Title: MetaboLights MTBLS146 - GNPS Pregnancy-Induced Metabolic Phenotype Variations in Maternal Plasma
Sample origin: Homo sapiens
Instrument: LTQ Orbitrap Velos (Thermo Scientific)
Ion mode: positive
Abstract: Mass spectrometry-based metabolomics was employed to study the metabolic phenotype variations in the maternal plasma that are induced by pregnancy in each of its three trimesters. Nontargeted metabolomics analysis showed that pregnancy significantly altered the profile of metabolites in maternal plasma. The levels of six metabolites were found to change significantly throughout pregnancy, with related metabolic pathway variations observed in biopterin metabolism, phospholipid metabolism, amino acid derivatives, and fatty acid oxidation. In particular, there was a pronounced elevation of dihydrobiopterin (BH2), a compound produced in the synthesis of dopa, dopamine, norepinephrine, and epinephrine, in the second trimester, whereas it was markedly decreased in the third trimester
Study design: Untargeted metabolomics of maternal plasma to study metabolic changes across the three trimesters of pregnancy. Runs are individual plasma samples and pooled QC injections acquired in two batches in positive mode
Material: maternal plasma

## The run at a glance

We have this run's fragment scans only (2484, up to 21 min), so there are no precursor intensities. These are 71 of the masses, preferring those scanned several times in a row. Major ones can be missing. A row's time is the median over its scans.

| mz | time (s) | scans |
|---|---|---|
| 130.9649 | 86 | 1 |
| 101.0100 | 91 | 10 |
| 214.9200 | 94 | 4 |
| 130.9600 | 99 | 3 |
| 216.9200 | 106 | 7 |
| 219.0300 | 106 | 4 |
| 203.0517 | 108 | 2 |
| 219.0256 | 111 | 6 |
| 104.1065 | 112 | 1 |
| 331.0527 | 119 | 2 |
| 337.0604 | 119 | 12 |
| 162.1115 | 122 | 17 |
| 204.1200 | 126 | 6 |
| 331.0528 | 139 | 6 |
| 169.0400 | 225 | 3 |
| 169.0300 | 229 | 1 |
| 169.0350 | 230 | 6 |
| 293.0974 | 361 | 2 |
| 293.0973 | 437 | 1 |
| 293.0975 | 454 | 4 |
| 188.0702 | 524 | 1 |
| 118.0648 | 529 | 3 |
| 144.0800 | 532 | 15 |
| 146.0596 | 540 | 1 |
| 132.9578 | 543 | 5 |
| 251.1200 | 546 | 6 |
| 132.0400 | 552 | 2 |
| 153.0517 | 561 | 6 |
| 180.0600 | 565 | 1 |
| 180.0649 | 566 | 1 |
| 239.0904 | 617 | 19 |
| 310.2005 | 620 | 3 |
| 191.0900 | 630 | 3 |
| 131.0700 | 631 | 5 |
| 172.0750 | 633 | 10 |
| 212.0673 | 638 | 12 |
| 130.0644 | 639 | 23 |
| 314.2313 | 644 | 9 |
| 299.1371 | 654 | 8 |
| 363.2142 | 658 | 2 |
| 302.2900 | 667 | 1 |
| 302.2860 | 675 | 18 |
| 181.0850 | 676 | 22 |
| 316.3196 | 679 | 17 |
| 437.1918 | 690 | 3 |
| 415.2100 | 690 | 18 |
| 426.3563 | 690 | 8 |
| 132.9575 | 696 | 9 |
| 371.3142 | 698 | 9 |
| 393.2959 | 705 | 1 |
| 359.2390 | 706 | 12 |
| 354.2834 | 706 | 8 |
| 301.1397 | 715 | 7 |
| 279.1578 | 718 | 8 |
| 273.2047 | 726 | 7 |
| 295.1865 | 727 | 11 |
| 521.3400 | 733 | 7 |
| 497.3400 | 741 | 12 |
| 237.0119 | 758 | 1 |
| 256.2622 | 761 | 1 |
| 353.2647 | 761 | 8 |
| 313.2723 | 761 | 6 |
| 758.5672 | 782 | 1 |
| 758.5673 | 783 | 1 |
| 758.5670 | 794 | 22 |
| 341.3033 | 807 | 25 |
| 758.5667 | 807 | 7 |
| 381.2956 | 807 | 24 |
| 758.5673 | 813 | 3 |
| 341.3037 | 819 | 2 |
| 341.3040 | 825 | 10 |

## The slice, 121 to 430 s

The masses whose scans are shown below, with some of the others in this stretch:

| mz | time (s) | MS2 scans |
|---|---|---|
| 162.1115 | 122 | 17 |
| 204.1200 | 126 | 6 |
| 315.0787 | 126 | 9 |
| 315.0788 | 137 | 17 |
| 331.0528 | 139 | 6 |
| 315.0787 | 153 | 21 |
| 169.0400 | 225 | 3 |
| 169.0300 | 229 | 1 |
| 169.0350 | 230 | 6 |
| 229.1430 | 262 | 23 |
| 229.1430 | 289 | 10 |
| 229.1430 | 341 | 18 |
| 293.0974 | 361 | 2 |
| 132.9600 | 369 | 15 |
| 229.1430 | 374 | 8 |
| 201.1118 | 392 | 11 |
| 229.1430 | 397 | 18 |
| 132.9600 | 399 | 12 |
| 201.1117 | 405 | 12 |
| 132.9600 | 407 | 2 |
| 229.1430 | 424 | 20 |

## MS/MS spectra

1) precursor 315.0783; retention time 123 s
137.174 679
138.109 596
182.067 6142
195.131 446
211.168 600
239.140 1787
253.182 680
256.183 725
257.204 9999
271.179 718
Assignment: Best ion formula, uncertain: C10H16N2NaO8+. A better scan would help confirm this. Much of the strong signal is not assigned to this ion.

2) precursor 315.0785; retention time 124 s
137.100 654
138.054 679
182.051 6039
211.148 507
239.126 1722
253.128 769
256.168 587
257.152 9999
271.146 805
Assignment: Best ion formula, uncertain: C10H16N2NaO8+. A better scan would help confirm this. Much of the strong signal is not assigned to this ion.

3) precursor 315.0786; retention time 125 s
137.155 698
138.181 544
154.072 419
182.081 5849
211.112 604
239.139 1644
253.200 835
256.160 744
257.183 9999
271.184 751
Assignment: Best ion formula, uncertain: C10H16N2NaO8+. A better scan would help confirm this. Much of the strong signal is not assigned to this ion.

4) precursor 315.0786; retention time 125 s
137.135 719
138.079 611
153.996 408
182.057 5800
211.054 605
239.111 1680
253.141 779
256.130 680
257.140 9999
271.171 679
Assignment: Best ion formula, uncertain: C10H16N2NaO8+. A better scan would help confirm this. Much of the strong signal is not assigned to this ion.

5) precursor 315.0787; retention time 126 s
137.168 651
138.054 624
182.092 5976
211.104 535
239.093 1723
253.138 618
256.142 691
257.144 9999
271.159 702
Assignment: Best ion formula, uncertain: C10H16N2NaO8+. A better scan would help confirm this. Much of the strong signal is not assigned to this ion.

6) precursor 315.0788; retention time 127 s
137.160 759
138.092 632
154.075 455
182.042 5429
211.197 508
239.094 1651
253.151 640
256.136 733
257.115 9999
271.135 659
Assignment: Best ion formula, uncertain: C10H16N2NaO8+. A better scan would help confirm this. Much of the strong signal is not assigned to this ion.

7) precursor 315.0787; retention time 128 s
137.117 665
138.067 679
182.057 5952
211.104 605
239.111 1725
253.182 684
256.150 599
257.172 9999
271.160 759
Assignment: Best ion formula, uncertain: C10H16N2NaO8+. A better scan would help confirm this. Much of the strong signal is not assigned to this ion.

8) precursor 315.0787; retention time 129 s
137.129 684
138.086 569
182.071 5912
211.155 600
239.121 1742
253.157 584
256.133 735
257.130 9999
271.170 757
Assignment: Best ion formula, uncertain: C10H16N2NaO8+. A better scan would help confirm this. Much of the strong signal is not assigned to this ion.

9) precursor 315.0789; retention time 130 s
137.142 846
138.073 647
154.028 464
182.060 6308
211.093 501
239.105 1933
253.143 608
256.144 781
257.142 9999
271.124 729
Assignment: Best ion formula, uncertain: C10H16N2NaO8+. A better scan would help confirm this. Much of the strong signal is not assigned to this ion.

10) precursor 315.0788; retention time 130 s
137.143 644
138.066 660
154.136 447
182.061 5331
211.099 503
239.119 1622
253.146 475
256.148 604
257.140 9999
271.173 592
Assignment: Best ion formula, uncertain: C10H16N2NaO8+. A better scan would help confirm this. Much of the strong signal is not assigned to this ion.

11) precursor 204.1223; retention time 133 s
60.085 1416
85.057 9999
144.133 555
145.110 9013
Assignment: Best ion formula, uncertain: C9H18NO4+. Much of the strong signal is not assigned to this ion.

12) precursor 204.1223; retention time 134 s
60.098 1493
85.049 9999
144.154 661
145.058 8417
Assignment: Best ion formula, uncertain: C9H18NO4+. A better scan would help confirm this.

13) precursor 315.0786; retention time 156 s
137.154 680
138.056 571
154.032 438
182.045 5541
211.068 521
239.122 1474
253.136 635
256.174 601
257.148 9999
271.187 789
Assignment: Best ion formula, uncertain: C10H16N2NaO8+. A better scan would help confirm this. Much of the strong signal is not assigned to this ion.

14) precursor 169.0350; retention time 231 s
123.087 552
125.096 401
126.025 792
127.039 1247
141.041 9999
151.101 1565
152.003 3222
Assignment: [M+H]+ of C5H4N4O3, probably Uric acid, O=c1[nH]c(=O)c2[nH]c(O)nc2[nH]1. A better scan would help confirm this. (p = 0.71).
Ranked candidates for C5H4N4O3 [M+H]+: Uric acid, O=c1[nH]c(=O)c2[nH]c(O)nc2[nH]1, p=71%; none of these, p=29%
Peak formulas, by exact mass: 141.041 C4H5N4O2+ loss of CO

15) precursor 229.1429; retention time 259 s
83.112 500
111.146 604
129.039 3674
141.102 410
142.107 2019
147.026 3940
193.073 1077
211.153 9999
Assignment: Best ion formula, uncertain: C12H21O4+. A better scan would help confirm this. Much of the strong signal is not assigned to this ion.

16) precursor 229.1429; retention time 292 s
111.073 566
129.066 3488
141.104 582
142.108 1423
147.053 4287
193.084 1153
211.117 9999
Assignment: Composition C12H21O4+; not identified further. A better scan would help confirm this. Much of the strong signal is not assigned to this ion.

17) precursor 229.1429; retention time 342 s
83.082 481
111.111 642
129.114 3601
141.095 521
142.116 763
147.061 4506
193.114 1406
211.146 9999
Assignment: Composition C12H21O4+; not identified further. A better scan would help confirm this. Much of the strong signal is not assigned to this ion.

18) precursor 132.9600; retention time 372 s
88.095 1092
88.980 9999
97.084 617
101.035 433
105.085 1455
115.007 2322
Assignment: Reads as inorganic or metal-containing ion. A better scan would help confirm this. (p = 0.78)

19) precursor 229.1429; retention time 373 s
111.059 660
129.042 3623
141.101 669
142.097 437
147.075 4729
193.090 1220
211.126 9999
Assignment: Best ion formula, uncertain: C12H21O4+. A better scan would help confirm this. Much of the strong signal is not assigned to this ion.

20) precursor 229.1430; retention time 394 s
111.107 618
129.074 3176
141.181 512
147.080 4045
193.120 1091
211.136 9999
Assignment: Best ion formula, uncertain: C12H21O4+. A better scan would help confirm this.

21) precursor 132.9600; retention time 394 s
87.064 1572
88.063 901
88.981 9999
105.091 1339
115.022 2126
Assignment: Reads as inorganic or metal-containing ion. A better scan would help confirm this. (p = 0.78)

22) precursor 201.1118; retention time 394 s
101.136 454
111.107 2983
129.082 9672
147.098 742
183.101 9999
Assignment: Best ion formula, uncertain: C10H17O4+. A better scan would help confirm this. Much of the strong signal is not assigned to this ion.

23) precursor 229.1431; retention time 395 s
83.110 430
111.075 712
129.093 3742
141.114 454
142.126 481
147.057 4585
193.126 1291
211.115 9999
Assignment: Best ion formula, uncertain: C12H21O4+. A better scan would help confirm this. Much of the strong signal is not assigned to this ion.

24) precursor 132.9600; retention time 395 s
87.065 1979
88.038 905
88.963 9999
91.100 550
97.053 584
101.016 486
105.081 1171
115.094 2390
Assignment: Reads as inorganic or metal-containing ion. A better scan would help confirm this. (p = 0.78)

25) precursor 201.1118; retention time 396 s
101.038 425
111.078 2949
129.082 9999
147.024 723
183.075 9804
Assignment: Best ion formula, uncertain: C10H17O4+. A better scan would help confirm this. Much of the strong signal is not assigned to this ion.

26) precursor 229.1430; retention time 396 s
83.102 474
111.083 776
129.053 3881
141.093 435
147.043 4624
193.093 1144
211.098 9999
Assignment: Best ion formula, uncertain: C12H21O4+. A better scan would help confirm this. Much of the strong signal is not assigned to this ion.

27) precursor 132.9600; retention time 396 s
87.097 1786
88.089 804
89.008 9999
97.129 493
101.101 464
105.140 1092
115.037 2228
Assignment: Reads as inorganic or metal-containing ion. A better scan would help confirm this. (p = 0.78)

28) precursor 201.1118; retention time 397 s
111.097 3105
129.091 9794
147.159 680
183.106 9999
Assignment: Best ion formula, uncertain: C10H17O4+. A better scan would help confirm this. Much of the strong signal is not assigned to this ion.

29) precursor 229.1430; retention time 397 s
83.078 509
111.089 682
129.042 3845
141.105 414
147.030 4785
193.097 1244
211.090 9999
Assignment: Best ion formula, uncertain: C12H21O4+. A better scan would help confirm this. Much of the strong signal is not assigned to this ion.

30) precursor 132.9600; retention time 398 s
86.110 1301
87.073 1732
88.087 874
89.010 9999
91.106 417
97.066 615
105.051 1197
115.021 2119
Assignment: Reads as inorganic or metal-containing ion. A better scan would help confirm this. (p = 0.78)

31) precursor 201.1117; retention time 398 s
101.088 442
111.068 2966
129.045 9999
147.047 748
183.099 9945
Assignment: Best ion formula, uncertain: C10H17O4+. A better scan would help confirm this. Much of the strong signal is not assigned to this ion.

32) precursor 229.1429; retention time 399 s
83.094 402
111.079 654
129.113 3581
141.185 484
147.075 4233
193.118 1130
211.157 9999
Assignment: Best ion formula, uncertain: C12H21O4+. A better scan would help confirm this. Much of the strong signal is not assigned to this ion.

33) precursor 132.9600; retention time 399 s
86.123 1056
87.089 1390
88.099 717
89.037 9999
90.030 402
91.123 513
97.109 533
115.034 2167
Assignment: Reads as inorganic or metal-containing ion. A better scan would help confirm this. (p = 0.78)

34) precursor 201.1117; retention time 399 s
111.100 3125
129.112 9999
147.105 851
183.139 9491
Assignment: Best ion formula, uncertain: C10H17O4+. A better scan would help confirm this. Much of the strong signal is not assigned to this ion.

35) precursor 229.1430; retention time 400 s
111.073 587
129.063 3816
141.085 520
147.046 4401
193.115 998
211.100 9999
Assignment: Best ion formula, uncertain: C12H21O4+. A better scan would help confirm this. Much of the strong signal is not assigned to this ion.

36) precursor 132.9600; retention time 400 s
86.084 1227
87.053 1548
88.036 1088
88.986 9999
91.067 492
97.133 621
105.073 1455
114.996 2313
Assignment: Reads as inorganic or metal-containing ion. (p = 0.80)

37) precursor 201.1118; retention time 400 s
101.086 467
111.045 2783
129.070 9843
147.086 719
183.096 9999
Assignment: Best ion formula, uncertain: C10H17O4+. A better scan would help confirm this. (p = 0.71).
Peak formulas, by exact mass: 111.045 C6H7O2+ loss of C4H10O2; 129.070 C10H9+

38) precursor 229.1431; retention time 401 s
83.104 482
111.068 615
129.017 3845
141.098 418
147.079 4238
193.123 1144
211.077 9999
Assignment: Best ion formula, uncertain: C12H21O4+. A better scan would help confirm this. Much of the strong signal is not assigned to this ion.

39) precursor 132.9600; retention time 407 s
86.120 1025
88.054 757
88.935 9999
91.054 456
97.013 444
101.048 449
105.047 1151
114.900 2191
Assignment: Reads as inorganic or metal-containing ion. A better scan would help confirm this. (p = 0.78)

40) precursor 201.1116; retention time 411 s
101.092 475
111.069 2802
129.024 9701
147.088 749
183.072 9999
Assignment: Best ion formula, uncertain: C10H17O4+. A better scan would help confirm this. Much of the strong signal is not assigned to this ion.

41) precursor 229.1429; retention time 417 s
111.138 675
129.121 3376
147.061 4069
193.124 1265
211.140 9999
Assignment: C12H21O4+; most likely C12H20O4 as [M+H]+. No structure assigned. Much of the strong signal is not assigned to this ion.

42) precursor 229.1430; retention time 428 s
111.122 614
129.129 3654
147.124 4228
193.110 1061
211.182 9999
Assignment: Best ion formula, uncertain: C12H21O4+. A better scan would help confirm this. Much of the strong signal is not assigned to this ion.

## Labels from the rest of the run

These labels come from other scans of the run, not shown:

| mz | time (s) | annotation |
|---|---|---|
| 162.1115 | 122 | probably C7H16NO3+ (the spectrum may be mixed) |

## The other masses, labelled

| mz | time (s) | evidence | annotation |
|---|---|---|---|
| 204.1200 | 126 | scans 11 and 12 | tentatively C9H18NO4+ (the spectrum may be mixed) |
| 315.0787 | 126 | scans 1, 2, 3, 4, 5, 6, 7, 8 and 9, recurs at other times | tentatively C10H16N2NaO8+ (the spectrum may be mixed) (perhaps background, or a peak's tail) |
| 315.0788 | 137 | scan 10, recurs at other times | tentatively C10H16N2NaO8+ (the spectrum may be mixed) (perhaps background, or a peak's tail) |
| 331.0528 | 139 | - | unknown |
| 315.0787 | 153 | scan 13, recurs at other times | tentatively C10H16N2NaO8+ (the spectrum may be mixed) (perhaps background, or a peak's tail) |
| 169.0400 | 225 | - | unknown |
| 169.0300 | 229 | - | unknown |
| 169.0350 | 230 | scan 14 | likely Uric acid, C5H4N4O3 [M+H]+ |
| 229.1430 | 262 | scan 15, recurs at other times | tentatively C12H21O4+ (the spectrum may be mixed) (perhaps background, or a peak's tail) |
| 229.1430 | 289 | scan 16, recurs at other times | probably C12H21O4+ (the spectrum may be mixed) (perhaps background, or a peak's tail) |
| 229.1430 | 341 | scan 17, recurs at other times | probably C12H21O4+ (the spectrum may be mixed) (perhaps background, or a peak's tail) |
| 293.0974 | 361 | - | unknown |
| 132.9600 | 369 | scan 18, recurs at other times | probably an inorganic or metal-containing ion (perhaps background, or a peak's tail) |
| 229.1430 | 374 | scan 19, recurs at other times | tentatively C12H21O4+ (the spectrum may be mixed) (perhaps background, or a peak's tail) |
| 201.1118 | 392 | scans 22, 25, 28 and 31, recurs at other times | tentatively C10H17O4+ (the spectrum may be mixed) (perhaps background, or a peak's tail) |
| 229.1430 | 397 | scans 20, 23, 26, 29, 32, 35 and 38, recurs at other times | tentatively C12H21O4+ (perhaps background, or a peak's tail) |
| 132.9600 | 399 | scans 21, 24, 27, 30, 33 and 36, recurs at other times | probably an inorganic or metal-containing ion (perhaps background, or a peak's tail) |
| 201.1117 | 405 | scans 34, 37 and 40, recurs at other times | tentatively C10H17O4+ (the spectrum may be mixed) (perhaps background, or a peak's tail) |
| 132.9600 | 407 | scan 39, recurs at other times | probably an inorganic or metal-containing ion (perhaps background, or a peak's tail) |
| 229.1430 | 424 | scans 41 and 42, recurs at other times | probably C12H20O4 [M+H]+ (the spectrum may be mixed) (perhaps background, or a peak's tail) |